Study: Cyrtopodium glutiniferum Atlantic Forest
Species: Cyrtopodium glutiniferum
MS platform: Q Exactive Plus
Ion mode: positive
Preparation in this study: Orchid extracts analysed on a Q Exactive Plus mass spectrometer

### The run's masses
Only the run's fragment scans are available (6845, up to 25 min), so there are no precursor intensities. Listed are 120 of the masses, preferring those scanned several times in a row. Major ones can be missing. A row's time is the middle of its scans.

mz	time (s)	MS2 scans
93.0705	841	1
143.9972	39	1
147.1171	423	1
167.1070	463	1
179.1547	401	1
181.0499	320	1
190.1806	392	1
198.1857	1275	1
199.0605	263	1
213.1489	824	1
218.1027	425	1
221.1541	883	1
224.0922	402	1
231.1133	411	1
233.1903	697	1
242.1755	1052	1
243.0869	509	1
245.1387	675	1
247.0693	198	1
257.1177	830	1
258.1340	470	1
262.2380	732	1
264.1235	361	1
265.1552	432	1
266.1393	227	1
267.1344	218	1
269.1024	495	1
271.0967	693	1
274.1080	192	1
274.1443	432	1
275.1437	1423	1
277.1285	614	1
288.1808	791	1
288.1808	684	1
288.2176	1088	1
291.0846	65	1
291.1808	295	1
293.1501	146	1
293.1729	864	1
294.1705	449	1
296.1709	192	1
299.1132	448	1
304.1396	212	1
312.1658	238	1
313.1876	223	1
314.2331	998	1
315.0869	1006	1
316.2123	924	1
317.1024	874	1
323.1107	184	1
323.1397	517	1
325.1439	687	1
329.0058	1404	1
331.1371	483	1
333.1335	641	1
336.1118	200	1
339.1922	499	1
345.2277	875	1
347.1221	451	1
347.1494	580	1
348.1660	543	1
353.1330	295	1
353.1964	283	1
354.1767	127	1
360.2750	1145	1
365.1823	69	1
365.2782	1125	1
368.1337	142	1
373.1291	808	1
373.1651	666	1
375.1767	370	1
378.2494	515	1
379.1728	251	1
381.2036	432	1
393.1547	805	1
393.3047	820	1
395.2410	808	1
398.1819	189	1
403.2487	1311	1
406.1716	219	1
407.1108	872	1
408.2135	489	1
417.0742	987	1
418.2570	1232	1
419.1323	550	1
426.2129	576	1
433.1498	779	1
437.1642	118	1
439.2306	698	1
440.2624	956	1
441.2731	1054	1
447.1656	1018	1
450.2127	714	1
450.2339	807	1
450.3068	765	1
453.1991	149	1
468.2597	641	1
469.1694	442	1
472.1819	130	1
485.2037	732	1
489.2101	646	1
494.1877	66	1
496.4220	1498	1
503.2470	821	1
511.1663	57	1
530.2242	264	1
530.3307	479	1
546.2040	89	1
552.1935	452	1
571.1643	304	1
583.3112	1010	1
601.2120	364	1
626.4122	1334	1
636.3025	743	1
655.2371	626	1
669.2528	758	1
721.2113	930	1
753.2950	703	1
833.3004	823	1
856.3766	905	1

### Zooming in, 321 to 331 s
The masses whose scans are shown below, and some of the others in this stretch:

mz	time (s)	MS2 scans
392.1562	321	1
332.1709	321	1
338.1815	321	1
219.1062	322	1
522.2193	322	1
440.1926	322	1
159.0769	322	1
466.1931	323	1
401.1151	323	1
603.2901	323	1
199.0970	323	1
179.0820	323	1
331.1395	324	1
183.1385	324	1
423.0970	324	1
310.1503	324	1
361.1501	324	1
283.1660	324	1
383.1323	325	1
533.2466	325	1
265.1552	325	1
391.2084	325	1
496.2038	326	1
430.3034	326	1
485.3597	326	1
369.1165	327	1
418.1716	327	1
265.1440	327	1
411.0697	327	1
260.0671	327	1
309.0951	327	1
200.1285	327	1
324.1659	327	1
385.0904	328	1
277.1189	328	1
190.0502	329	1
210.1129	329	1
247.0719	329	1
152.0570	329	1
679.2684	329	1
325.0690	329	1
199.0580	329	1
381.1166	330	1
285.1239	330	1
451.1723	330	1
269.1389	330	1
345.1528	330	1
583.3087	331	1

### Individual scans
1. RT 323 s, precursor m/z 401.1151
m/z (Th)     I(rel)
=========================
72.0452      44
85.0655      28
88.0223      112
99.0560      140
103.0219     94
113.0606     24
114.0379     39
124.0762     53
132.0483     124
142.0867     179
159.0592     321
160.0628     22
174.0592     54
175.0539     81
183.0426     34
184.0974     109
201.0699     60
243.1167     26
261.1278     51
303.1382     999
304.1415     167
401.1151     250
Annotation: C13H26N2O8PS+; most likely C13H25N2O8PS as [M+H]+. No structure assigned. (p = 0.99). Class: Carboxylic acids and derivatives.
Chance of each structure for C13H25N2O8PS [M+H]+:
- S-acetylphosphopantotheine, CC(=O)SCCNC(=O)CCNC(=O)C(O)C(C)(C)COP(=O)(O)O (0.60)
- not listed (0.40)
Peak formulas, by exact mass:
- m/z 401.1151 C13H26N2O8PS+ (precursor)
- m/z 303.1382 C13H23N2O4S+ loss of H3PO4
- m/z 261.1278 C11H21N2O3S+
- m/z 201.0699 C8H13N2O2S+
- m/z 184.0974 C9H14NO3+
- m/z 175.0539 C6H11N2O2S+
- m/z 174.0592 C7H12NO2S+
- m/z 159.0592 C6H11N2OS+
- m/z 142.0867 C7H12NO2+
- m/z 132.0483 C5H10NOS+
- m/z 124.0762 C7H10NO+
- m/z 103.0219 C4H7OS+
- m/z 99.0560 C4H7N2O+
- m/z 88.0223 C3H6NS+
- m/z 72.0452 C3H6NO+

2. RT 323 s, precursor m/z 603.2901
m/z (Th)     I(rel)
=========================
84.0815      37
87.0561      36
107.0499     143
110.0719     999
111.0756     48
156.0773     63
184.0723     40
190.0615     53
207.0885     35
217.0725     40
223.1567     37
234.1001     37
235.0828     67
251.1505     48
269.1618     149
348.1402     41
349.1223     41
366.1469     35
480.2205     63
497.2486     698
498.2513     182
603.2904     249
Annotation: C27H39N8O8+; most likely C27H38N8O8 as [M+H]+. No structure assigned. (p = 0.94).
Peak formulas, by exact mass:
- m/z 603.2904 C27H39N8O8+ (precursor)
- m/z 497.2486 C20H33N8O7+
- m/z 349.1223 C9H17N8O7+
- m/z 251.1505 C11H23O6+
- m/z 235.0828 C9H15O7+
- m/z 190.0615 C9H8N3O2+
- m/z 156.0773 C6H10N3O2+
- m/z 110.0719 C5H8N3+
- m/z 107.0499 C7H7O+

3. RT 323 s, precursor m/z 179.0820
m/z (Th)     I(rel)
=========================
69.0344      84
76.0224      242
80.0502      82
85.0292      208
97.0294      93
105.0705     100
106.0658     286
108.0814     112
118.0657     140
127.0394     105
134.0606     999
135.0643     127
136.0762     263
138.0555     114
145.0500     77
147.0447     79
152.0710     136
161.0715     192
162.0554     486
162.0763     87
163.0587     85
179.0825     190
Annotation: Composition C9H11N2O2+; not identified further. (p = 1.00).
Peak formulas, by exact mass:
- m/z 179.0825 C9H11N2O2+ (precursor)
- m/z 162.0554 C9H8NO2+ loss of NH3
- m/z 161.0715 C9H9N2O+ loss of H2O
- m/z 152.0710 C8H10NO2+ loss of HCN
- m/z 138.0555 C7H8NO2+ loss of C2H3N
- m/z 136.0762 C8H10NO+ loss of HNCO
- m/z 134.0606 C8H8NO+ loss of CH3NO
- m/z 118.0657 C8H8N+ loss of CH3NO2
- m/z 108.0814 C7H10N+ loss of C2HNO2
- m/z 106.0658 C7H8N+ loss of C2H3NO2
- m/z 105.0705 C8H9+ loss of CH2N2O2
- m/z 97.0294 C5H5O2+ loss of C4H6N2
- m/z 85.0292 C4H5O2+ loss of C5H6N2
- m/z 80.0502 C5H6N+ loss of C4H5NO2
- m/z 69.0344 C4H5O+

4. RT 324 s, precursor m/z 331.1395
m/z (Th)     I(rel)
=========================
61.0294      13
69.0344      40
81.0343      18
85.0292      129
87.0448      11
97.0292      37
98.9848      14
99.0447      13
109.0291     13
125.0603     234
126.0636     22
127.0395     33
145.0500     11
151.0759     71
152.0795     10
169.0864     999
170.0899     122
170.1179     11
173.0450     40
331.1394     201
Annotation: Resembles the [M+H]+ spectrum of 2-methyl-3-[(2S,3R,4S,5S,6R)-3,4,5-trihydroxy-6-(hydroxymethyl)oxan-2-yl]oxypyran-4-one (Cc1occc(=O)c1OC1OC(CO)C(O)C(O)C1O, m/z 289.0918); the precursor differs by +C3H6. 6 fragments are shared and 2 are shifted. Ion C15H23O8+, neutral C15H22O8. Treat the relationship as a lead only.
Peak formulas, by exact mass:
- m/z 331.1394 C15H23O8+ (precursor)
- m/z 169.0864 C9H13O3+
- m/z 151.0759 C9H11O2+
- m/z 145.0500 C6H9O4+
- m/z 127.0395 C6H7O3+
- m/z 109.0291 C6H5O2+
- m/z 97.0292 C5H5O2+
- m/z 85.0292 C4H5O2+
- m/z 81.0343 C5H5O+
- m/z 69.0344 C4H5O+
- m/z 61.0294 C2H5O2+

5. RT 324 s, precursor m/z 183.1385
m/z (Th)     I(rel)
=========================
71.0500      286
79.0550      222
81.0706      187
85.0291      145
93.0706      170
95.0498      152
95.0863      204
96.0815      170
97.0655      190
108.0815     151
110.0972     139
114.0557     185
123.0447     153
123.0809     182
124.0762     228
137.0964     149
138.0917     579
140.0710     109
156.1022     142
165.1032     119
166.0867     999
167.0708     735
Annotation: Best ion formula, uncertain: C11H19O2+. Much of the strong signal is not assigned to this ion.

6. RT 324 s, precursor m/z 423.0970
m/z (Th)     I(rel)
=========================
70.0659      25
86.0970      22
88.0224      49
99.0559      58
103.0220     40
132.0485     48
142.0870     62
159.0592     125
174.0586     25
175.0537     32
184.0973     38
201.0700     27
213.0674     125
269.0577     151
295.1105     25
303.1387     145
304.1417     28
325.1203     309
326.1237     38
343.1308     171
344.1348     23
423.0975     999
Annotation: Elutes with scan 1, and the two masses fit one molecule, C13H25N2O8PS, as [M+H]+ there and [M+Na]+ here. [M+Na]+ of C13H25N2O8PS, probably S-acetylphosphopantotheine, CC(=O)SCCNC(=O)CCNC(=O)C(O)C(C)(C)COP(=O)(O)O. (p = 0.71).
Chance of each structure for C13H25N2O8PS [M+Na]+:
- S-acetylphosphopantotheine, CC(=O)SCCNC(=O)CCNC(=O)C(O)C(C)(C)COP(=O)(O)O (0.71)
- not listed (0.29)
Peak formulas, by exact mass:
- m/z 423.0975 C13H25N2NaO8PS+ (precursor)
- m/z 343.1308 C13H24N2NaO5S+ loss of HPO3
- m/z 325.1203 C13H22N2NaO4S+ loss of H3PO4
- m/z 295.1105 C12H20N2NaO3S+
- m/z 269.0577 C9H14N2NaO4S+
- m/z 201.0700 C8H13N2O2S+
- m/z 184.0973 C9H14NO3+
- m/z 174.0586 C7H12NO2S+ from *CCC(=O)NCCSC(C)=O
- m/z 159.0592 C6H11N2OS+
- m/z 142.0870 C7H12NO2+
- m/z 132.0485 C5H10NOS+
- m/z 103.0220 C4H7OS+ from *CCSC(C)=O
- m/z 99.0559 C4H7N2O+
- m/z 88.0224 C3H6NS+
- m/z 86.0970 C5H12N+
- m/z 70.0659 C4H8N+

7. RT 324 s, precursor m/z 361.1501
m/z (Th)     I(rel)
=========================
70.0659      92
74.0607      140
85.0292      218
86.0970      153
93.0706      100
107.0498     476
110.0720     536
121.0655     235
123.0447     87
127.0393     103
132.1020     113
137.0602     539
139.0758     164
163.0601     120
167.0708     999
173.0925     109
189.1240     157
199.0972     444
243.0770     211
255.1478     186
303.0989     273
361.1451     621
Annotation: Neutral losses: C6H10O5 to 199.0972. Small ions: 173.0925 C7H13N2O3+, 127.0393 C6H7O3+, 123.0447 C7H7O2+, 121.0655 C8H9O+, 110.0720 C5H8N3+, 107.0498 C7H7O+, 93.0706 C7H9+, 86.0970 C5H12N+, 85.0292 C4H5O2+, 74.0607 C3H8NO+, 70.0659 C4H8N+. Commonly read as 110.0720 (histidine immonium), 86.0970 (leucine or isoleucine immonium), though other structures fit. No formula scored well. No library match.

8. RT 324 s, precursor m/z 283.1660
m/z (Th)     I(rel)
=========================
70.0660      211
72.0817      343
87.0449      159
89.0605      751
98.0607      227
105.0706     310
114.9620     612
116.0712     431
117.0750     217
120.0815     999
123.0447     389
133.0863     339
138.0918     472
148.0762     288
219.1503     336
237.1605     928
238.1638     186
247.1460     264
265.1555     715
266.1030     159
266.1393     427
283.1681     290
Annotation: C14H23N2O4+; most likely C14H22N2O4 as [M+H]+. No structure assigned. (p = 0.75).
Peak formulas, by exact mass:
- m/z 283.1681 C14H23N2O4+ (precursor)
- m/z 266.1393 C14H20NO4+ loss of NH3
- m/z 265.1555 C14H21N2O3+ loss of H2O
- m/z 247.1460 C14H19N2O2+ loss of 2 H2O
- m/z 237.1605 C13H21N2O2+ loss of CH2O2
- m/z 219.1503 C13H19N2O+ loss of CH2O2 + H2O
- m/z 148.0762 C9H10NO+
- m/z 138.0918 C8H12NO+
- m/z 123.0447 C7H7O2+
- m/z 120.0815 C8H10N+
- m/z 116.0712 C5H10NO2+
- m/z 105.0706 C8H9+
- m/z 98.0607 C5H8NO+
- m/z 87.0449 C4H7O2+
- m/z 72.0817 C4H10N+
- m/z 70.0660 C4H8N+

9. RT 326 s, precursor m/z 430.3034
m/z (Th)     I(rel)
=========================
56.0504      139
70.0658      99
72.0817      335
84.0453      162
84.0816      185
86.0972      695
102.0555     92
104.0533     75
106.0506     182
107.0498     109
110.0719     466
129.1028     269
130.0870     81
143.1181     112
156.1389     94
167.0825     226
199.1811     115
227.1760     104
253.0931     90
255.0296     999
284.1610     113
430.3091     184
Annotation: Best ion formula, uncertain: C20H40N5O5+. (p = 0.65).
Peak formulas, by exact mass:
- m/z 430.3091 C20H40N5O5+ (precursor)
- m/z 284.1610 C13H22N3O4+
- m/z 227.1760 C12H23N2O2+
- m/z 199.1811 C11H23N2O+
- m/z 167.0825 C8H11N2O2+
- m/z 156.1389 C9H18NO+
- m/z 143.1181 C7H15N2O+
- m/z 130.0870 C6H12NO2+
- m/z 129.1028 C6H13N2O+
- m/z 110.0719 C5H8N3+
- m/z 107.0498 C7H7O+
- m/z 106.0506 C3H8NO3+
- m/z 102.0555 C4H8NO2+
- m/z 86.0972 C5H12N+
- m/z 84.0816 C5H10N+
- m/z 84.0453 C4H6NO+
- m/z 72.0817 C4H10N+
- m/z 70.0658 C4H8N+
- m/z 56.0504 C3H6N+

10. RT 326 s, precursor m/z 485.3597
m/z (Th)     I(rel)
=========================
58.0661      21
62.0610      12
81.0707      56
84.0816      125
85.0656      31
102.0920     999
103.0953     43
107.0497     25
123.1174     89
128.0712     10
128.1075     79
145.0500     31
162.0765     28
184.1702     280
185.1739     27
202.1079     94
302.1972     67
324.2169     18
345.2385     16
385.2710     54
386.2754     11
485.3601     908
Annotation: Tentatively CC1(C)CC(OC(=O)CCC(=O)OC2CC(C)(C)N(CCO)C(C)(C)C2)CC(C)(C)N1CCO or a related isomer (C26H48N2O6, [M+H]+). (p = 0.52). Class: Piperidines.
Chance of each structure for C26H48N2O6 [M+H]+:
- CC1(C)CC(OC(=O)CCC(=O)OC2CC(C)(C)N(CCO)C(C)(C)C2)CC(C)(C)N1CCO (0.30)
- CCON1C(C)(C)CC(OC(=O)CCC(=O)OC2CC(C)(C)N(OCC)C(C)(C)C2)CC1(C)C (0.03)
- CC1(C)CC(O)CC(C)(C)N1CCOC(=O)CCC(=O)OC1CC(C)(C)N(CCO)C(C)(C)C1 (in silico) (0.03)
- CC(O)N1C(C)(C)CC(OC(=O)CCC(=O)OC2CC(C)(C)N(C(C)O)C(C)(C)C2)CC1(C)C (0.03)
- not listed (0.61)
Peak formulas, by exact mass:
- m/z 485.3601 C26H49N2O6+ (precursor)
- m/z 385.2710 C20H37N2O5+
- m/z 302.1972 C15H28NO5+
- m/z 202.1079 C9H16NO4+
- m/z 184.1702 C11H22NO+
- m/z 128.1075 C7H14NO+
- m/z 123.1174 C9H15+
- m/z 102.0920 C5H12NO+
- m/z 84.0816 C5H10N+
- m/z 81.0707 C6H9+

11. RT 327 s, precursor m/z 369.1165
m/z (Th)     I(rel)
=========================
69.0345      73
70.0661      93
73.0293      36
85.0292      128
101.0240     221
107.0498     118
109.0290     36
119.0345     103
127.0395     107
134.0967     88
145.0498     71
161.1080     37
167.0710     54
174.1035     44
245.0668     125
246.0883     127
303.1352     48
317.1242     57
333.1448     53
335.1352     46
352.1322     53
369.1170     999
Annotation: Small ions: 174.1035 C10H12N3+, 161.1080 C10H13N2+, 134.0967 C9H12N+, 127.0395 C6H7O3+, 119.0345 C4H7O4+, 109.0290 C6H5O2+, 107.0498 C7H7O+, 101.0240 C4H5O3+, 85.0292 C4H5O2+, 73.0293 C3H5O2+. No formula scored well. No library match.

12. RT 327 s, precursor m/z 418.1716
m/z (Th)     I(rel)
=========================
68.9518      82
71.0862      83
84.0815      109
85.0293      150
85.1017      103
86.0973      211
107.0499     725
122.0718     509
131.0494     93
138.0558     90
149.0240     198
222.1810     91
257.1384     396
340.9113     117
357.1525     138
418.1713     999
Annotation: Small ions: 138.0558 C7H8NO2+, 131.0494 C9H7O+, 122.0718 C6H8N3+, 107.0499 C7H7O+, 86.0973 C5H12N+, 85.1017 C6H13+, 85.0293 C4H5O2+, 84.0815 C5H10N+, 71.0862 C5H11+. Commonly read as 86.0973 (leucine or isoleucine immonium), 84.0815 (lysine or pipecolate immonium), though other structures fit. No formula scored well. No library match.

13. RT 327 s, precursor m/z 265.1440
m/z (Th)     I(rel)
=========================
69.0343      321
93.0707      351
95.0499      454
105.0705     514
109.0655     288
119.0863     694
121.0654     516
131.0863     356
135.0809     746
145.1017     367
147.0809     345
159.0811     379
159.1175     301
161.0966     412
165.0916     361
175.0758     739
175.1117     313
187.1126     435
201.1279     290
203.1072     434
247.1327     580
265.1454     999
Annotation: Composition C15H21O4+; not identified further. (p = 1.00).
Peak formulas, by exact mass:
- m/z 265.1454 C15H21O4+ (precursor)
- m/z 203.1072 C13H15O2+ loss of C2H6O2
- m/z 201.1279 C14H17O+ loss of CH2O2 + H2O
- m/z 187.1126 C13H15O+ loss of C2H6O3
- m/z 175.1117 C12H15O+ loss of C3H6O3
- m/z 175.0758 C11H11O2+ loss of C4H10O2
- m/z 165.0916 C10H13O2+
- m/z 161.0966 C11H13O+
- m/z 159.1175 C12H15+
- m/z 159.0811 C11H11O+
- m/z 147.0809 C10H11O+
- m/z 145.1017 C11H13+
- m/z 135.0809 C9H11O+
- m/z 131.0863 C10H11+
- m/z 121.0654 C8H9O+
- m/z 119.0863 C9H11+
- m/z 109.0655 C7H9O+
- m/z 105.0705 C8H9+
- m/z 95.0499 C6H7O+
- m/z 93.0707 C7H9+
- m/z 69.0343 C4H5O+

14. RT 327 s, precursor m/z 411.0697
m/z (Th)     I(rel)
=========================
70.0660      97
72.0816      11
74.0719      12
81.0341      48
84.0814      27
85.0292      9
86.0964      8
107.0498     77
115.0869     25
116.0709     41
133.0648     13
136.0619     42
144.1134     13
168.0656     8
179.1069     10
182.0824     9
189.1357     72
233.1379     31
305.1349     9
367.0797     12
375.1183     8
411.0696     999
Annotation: Small ions: 144.1134 C6H14N3O+, 116.0709 C5H10NO2+, 115.0869 C5H11N2O+, 107.0498 C7H7O+, 86.0964 C5H12N+, 85.0292 C4H5O2+, 84.0814 C5H10N+, 81.0341 C5H5O+, 74.0719 C2H8N3+, 72.0816 C4H10N+, 70.0660 C4H8N+. Commonly read as 84.0814 (lysine or pipecolate immonium), 70.0660 (proline immonium), though other structures fit. No formula scored well. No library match.

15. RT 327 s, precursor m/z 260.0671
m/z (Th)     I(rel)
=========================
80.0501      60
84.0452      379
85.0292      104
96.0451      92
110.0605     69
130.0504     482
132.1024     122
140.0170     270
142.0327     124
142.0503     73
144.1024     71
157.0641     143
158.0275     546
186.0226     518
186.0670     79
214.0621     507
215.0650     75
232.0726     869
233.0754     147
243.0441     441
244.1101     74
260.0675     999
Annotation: C12H10N3O4+; most likely C12H9N3O4 as [M+H]+. No structure assigned.

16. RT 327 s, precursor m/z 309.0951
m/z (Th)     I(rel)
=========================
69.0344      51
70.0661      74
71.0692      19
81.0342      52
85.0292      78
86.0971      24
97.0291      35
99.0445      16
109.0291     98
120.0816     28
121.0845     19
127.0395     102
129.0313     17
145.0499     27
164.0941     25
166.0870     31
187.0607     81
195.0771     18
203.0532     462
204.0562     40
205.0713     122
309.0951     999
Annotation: Small ions: 164.0941 C7H10N5+, 127.0395 C6H7O3+, 120.0816 C8H10N+, 109.0291 C6H5O2+, 97.0291 C5H5O2+, 86.0971 C5H12N+, 85.0292 C4H5O2+, 81.0342 C5H5O+, 69.0344 C4H5O+. No formula scored well. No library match.

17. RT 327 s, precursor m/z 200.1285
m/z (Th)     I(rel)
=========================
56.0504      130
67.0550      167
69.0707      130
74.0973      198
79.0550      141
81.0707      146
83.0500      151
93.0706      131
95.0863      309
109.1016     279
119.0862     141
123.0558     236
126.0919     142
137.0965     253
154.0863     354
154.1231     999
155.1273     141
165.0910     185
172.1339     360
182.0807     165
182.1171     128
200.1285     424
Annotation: Composition C10H18NO3+; not identified further. (p = 0.99).
Peak formulas, by exact mass:
- m/z 200.1285 C10H18NO3+ (precursor)
- m/z 172.1339 C9H18NO2+ loss of CO
- m/z 165.0910 C10H13O2+ loss of H2O + NH3
- m/z 154.1231 C9H16NO+ loss of CH2O2
- m/z 154.0863 C8H12NO2+ loss of C2H6O
- m/z 137.0965 C9H13O+ loss of CH5NO2
- m/z 126.0919 C7H12NO+ loss of C3H6O2
- m/z 119.0862 C9H11+
- m/z 109.1016 C8H13+ loss of C2H5NO3
- m/z 95.0863 C7H11+
- m/z 93.0706 C7H9+
- m/z 83.0500 C5H7O+
- m/z 81.0707 C6H9+
- m/z 79.0550 C6H7+
- m/z 74.0973 C4H12N+
- m/z 69.0707 C5H9+
- m/z 67.0550 C5H7+
- m/z 56.0504 C3H6N+

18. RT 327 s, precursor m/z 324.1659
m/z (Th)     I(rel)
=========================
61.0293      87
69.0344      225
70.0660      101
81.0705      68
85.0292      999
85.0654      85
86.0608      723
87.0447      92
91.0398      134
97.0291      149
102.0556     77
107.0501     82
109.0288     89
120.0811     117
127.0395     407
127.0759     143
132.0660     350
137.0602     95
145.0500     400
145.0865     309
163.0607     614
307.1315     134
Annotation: Composition C13H26NO8+; not identified further. (p = 0.99).
Peak formulas, by exact mass:
- m/z 163.0607 C6H11O5+
- m/z 145.0865 C7H13O3+
- m/z 145.0500 C6H9O4+
- m/z 137.0602 C8H9O2+
- m/z 127.0759 C7H11O2+
- m/z 127.0395 C6H7O3+
- m/z 109.0288 C6H5O2+
- m/z 107.0501 C7H7O+
- m/z 97.0291 C5H5O2+
- m/z 91.0398 C3H7O3+
- m/z 87.0447 C4H7O2+
- m/z 85.0654 C5H9O+
- m/z 85.0292 C4H5O2+
- m/z 81.0705 C6H9+
- m/z 69.0344 C4H5O+
- m/z 61.0293 C2H5O2+

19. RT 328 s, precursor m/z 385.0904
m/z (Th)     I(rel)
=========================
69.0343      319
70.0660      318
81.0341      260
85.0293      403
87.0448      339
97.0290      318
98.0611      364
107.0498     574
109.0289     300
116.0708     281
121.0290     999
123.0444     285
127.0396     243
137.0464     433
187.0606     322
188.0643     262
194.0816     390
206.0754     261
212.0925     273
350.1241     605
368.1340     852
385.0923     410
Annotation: Small ions: 137.0464 C5H5N4O+, 127.0396 C6H7O3+, 123.0444 C7H7O2+, 116.0708 C5H10NO2+, 109.0289 C6H5O2+, 107.0498 C7H7O+, 98.0611 C5H8NO+, 97.0290 C5H5O2+, 87.0448 C4H7O2+, 85.0293 C4H5O2+, 81.0341 C5H5O+, 70.0660 C4H8N+, 69.0343 C4H5O+. Commonly read as 70.0660 (proline immonium), though other structures fit. No formula scored well. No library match.

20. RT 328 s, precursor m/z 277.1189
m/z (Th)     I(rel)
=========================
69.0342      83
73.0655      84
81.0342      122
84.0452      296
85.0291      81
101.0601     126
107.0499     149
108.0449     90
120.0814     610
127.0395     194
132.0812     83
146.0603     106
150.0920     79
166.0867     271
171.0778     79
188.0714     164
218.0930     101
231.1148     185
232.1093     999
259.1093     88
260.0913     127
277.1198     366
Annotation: C14H17N2O4+; most likely C14H16N2O4 as [M+H]+. No structure assigned. (p = 0.83). Class: Carboxylic acids and derivatives.
Peak formulas, by exact mass:
- m/z 277.1198 C14H17N2O4+ (precursor)
- m/z 259.1093 C14H15N2O3+ loss of H2O
- m/z 231.1148 C13H15N2O2+ loss of CH2O2
- m/z 188.0714 C11H10NO2+ loss of C3H7NO2
- m/z 171.0778 C7H11N2O3+
- m/z 166.0867 C9H12NO2+
- m/z 150.0920 C9H12NO+
- m/z 146.0603 C9H8NO+
- m/z 132.0812 C9H10N+
- m/z 127.0395 C6H7O3+
- m/z 120.0814 C8H10N+
- m/z 108.0449 C6H6NO+
- m/z 107.0499 C7H7O+
- m/z 101.0601 C5H9O2+
- m/z 85.0291 C4H5O2+
- m/z 84.0452 C4H6NO+
- m/z 81.0342 C5H5O+
- m/z 73.0655 C4H9O+
- m/z 69.0342 C4H5O+

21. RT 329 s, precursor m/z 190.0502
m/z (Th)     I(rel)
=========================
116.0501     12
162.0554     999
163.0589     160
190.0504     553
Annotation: Tentatively Kynurenic acid, O=C(O)c1cc(=O)c2ccccc2[nH]1 (C10H7NO3, [M+H]+). (p = 0.65).
Chance of each structure for C10H7NO3 [M+H]+:
- Kynurenic acid, O=C(O)c1cc(=O)c2ccccc2[nH]1 (0.65)
- 8-hydroxy-2-quinolinecarboxylic acid, O=C(O)c1ccc2cccc(O)c2n1 (0.05)
- not listed (0.30)
Peak formulas, by exact mass:
- m/z 190.0504 C10H8NO3+ (precursor)
- m/z 162.0554 C9H8NO2+ loss of CO

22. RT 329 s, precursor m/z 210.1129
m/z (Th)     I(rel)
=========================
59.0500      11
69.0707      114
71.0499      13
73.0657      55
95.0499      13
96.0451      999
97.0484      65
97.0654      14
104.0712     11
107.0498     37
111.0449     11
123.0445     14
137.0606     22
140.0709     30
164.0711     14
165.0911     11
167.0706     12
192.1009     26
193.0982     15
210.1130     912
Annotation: Best ion formula, uncertain: C11H16NO3+. (p = 0.58).
Peak formulas, by exact mass:
- m/z 210.1130 C11H16NO3+ (precursor)
- m/z 96.0451 C5H6NO+
- m/z 73.0657 C4H9O+
- m/z 69.0707 C5H9+

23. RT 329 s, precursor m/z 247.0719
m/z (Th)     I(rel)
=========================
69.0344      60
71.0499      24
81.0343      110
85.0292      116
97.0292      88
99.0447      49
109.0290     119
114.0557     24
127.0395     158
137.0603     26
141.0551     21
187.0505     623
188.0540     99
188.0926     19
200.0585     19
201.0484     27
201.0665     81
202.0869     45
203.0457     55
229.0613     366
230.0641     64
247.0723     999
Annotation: Composition C12H11N2O4+; not identified further. (p = 0.98).
Peak formulas, by exact mass:
- m/z 247.0723 C12H11N2O4+ (precursor)
- m/z 229.0613 C12H9N2O3+ loss of H2O
- m/z 203.0457 C10H7N2O3+ loss of C2H4O
- m/z 201.0665 C11H9N2O2+ loss of CH2O2
- m/z 187.0505 C10H7N2O2+ loss of C2H4O2
- m/z 137.0603 C8H9O2+
- m/z 127.0395 C6H7O3+
- m/z 109.0290 C6H5O2+
- m/z 99.0447 C5H7O2+
- m/z 97.0292 C5H5O2+
- m/z 85.0292 C4H5O2+
- m/z 81.0343 C5H5O+
- m/z 69.0344 C4H5O+

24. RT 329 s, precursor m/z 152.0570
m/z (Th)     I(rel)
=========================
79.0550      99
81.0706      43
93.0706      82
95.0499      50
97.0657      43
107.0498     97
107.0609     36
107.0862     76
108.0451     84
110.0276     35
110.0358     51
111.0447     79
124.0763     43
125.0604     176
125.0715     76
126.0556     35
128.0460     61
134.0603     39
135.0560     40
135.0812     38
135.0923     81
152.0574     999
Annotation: Best ion formula, uncertain: C5H6N5O+.

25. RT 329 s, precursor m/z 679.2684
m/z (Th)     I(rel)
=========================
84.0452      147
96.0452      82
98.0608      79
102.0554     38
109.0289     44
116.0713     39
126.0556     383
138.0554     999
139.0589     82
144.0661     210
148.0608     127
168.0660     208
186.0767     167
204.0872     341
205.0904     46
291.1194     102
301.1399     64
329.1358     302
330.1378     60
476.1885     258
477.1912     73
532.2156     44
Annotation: Level 3: C27H42N4O16 | [M+H]+ | (NAG)(anNAM)-Ae or isomer | CC(=O)NC1C(OC2C3COC(O3)C(NC(C)=O)C2OC(C)C(=O)NC(C)C(=O)NC(CCC(=O)O)C(=O)O)OC(CO)C(O)C1O.
Peak formulas, by exact mass:
- m/z 329.1358 C14H21N2O7+
- m/z 291.1194 C11H19N2O7+
- m/z 204.0872 C8H14NO5+
- m/z 186.0767 C8H12NO4+
- m/z 168.0660 C8H10NO3+
- m/z 148.0608 C5H10NO4+
- m/z 144.0661 C6H10NO3+
- m/z 138.0554 C7H8NO2+
- m/z 126.0556 C6H8NO2+
- m/z 116.0713 C5H10NO2+
- m/z 102.0554 C4H8NO2+
- m/z 98.0608 C5H8NO+
- m/z 96.0452 C5H6NO+
- m/z 84.0452 C4H6NO+

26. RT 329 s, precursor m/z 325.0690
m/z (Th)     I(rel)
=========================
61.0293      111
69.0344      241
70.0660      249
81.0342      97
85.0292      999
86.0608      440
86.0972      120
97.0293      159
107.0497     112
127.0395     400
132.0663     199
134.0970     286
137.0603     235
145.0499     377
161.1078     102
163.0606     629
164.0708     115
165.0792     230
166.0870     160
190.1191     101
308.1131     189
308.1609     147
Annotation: Small ions: 161.1078 C10H13N2+, 134.0970 C9H12N+, 132.0663 C5H10NO3+, 127.0395 C6H7O3+, 107.0497 C7H7O+, 97.0293 C5H5O2+, 86.0972 C5H12N+, 86.0608 C4H8NO+, 85.0292 C4H5O2+, 81.0342 C5H5O+. No formula scored well. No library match.

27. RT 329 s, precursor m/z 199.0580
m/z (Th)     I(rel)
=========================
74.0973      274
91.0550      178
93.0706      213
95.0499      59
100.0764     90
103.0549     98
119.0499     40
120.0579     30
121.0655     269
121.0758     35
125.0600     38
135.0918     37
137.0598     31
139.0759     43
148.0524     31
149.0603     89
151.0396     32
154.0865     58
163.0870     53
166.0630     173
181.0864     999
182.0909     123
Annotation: No formula scored well. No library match.

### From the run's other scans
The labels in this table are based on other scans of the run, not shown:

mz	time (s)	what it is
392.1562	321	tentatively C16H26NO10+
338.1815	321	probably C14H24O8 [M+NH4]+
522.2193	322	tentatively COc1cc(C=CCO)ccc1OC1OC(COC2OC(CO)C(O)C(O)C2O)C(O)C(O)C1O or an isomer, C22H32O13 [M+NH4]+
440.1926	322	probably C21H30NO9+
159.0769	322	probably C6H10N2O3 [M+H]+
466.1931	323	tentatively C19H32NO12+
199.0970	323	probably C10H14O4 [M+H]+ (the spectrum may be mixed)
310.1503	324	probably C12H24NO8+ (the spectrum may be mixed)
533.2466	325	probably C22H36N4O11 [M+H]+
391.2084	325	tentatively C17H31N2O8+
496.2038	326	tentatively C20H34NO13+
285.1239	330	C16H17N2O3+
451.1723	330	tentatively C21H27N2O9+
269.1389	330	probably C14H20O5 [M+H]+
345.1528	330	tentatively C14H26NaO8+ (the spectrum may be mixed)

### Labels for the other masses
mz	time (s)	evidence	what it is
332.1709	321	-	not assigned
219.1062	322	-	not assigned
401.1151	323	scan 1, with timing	probably [M+H]+ of the molecule that gives 423.0970 (likely S-acetylphosphopantotheine)
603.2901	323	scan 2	probably C27H38N8O8 [M+H]+
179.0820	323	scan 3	C9H11N2O2+
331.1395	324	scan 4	probably C15H22O8 [M+H]+
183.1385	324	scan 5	tentatively C11H19O2+ (the spectrum may be mixed)
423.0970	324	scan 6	likely S-acetylphosphopantotheine, C13H25N2O8PS [M+Na]+
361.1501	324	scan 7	not assigned
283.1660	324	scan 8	probably C14H22N2O4 [M+H]+
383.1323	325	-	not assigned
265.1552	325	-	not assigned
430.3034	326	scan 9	tentatively C20H40N5O5+
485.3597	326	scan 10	tentatively CC1(C)CC(OC(=O)CCC(=O)OC2CC(C)(C)N(CCO)C(C)(C)C2)CC(C)(C)N1CCO or an isomer, C26H48N2O6 [M+H]+, usually a lab contaminant
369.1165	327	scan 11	not assigned
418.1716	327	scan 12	not assigned
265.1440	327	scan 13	C15H21O4+
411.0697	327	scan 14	not assigned
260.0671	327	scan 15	probably C12H9N3O4 [M+H]+
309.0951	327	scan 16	not assigned
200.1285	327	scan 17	C10H18NO3+
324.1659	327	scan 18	C13H26NO8+
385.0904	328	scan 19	not assigned
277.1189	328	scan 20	probably C14H16N2O4 [M+H]+
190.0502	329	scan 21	tentatively Kynurenic acid, C10H7NO3 [M+H]+
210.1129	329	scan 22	tentatively C11H16NO3+
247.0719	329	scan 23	C12H11N2O4+
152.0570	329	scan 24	tentatively C5H6N5O+
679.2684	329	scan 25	tentatively (NAG)(anNAM)-Ae or an isomer, C27H42N4O16 [M+H]+
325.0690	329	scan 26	not assigned
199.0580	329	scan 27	not assigned
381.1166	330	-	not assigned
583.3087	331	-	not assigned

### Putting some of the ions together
- At 324 s, 2 masses probably come from one molecule, likely S-acetylphosphopantotheine (C13H25N2O8PS): 423.0970 [M+Na]+ and 401.1151 [M+H]+.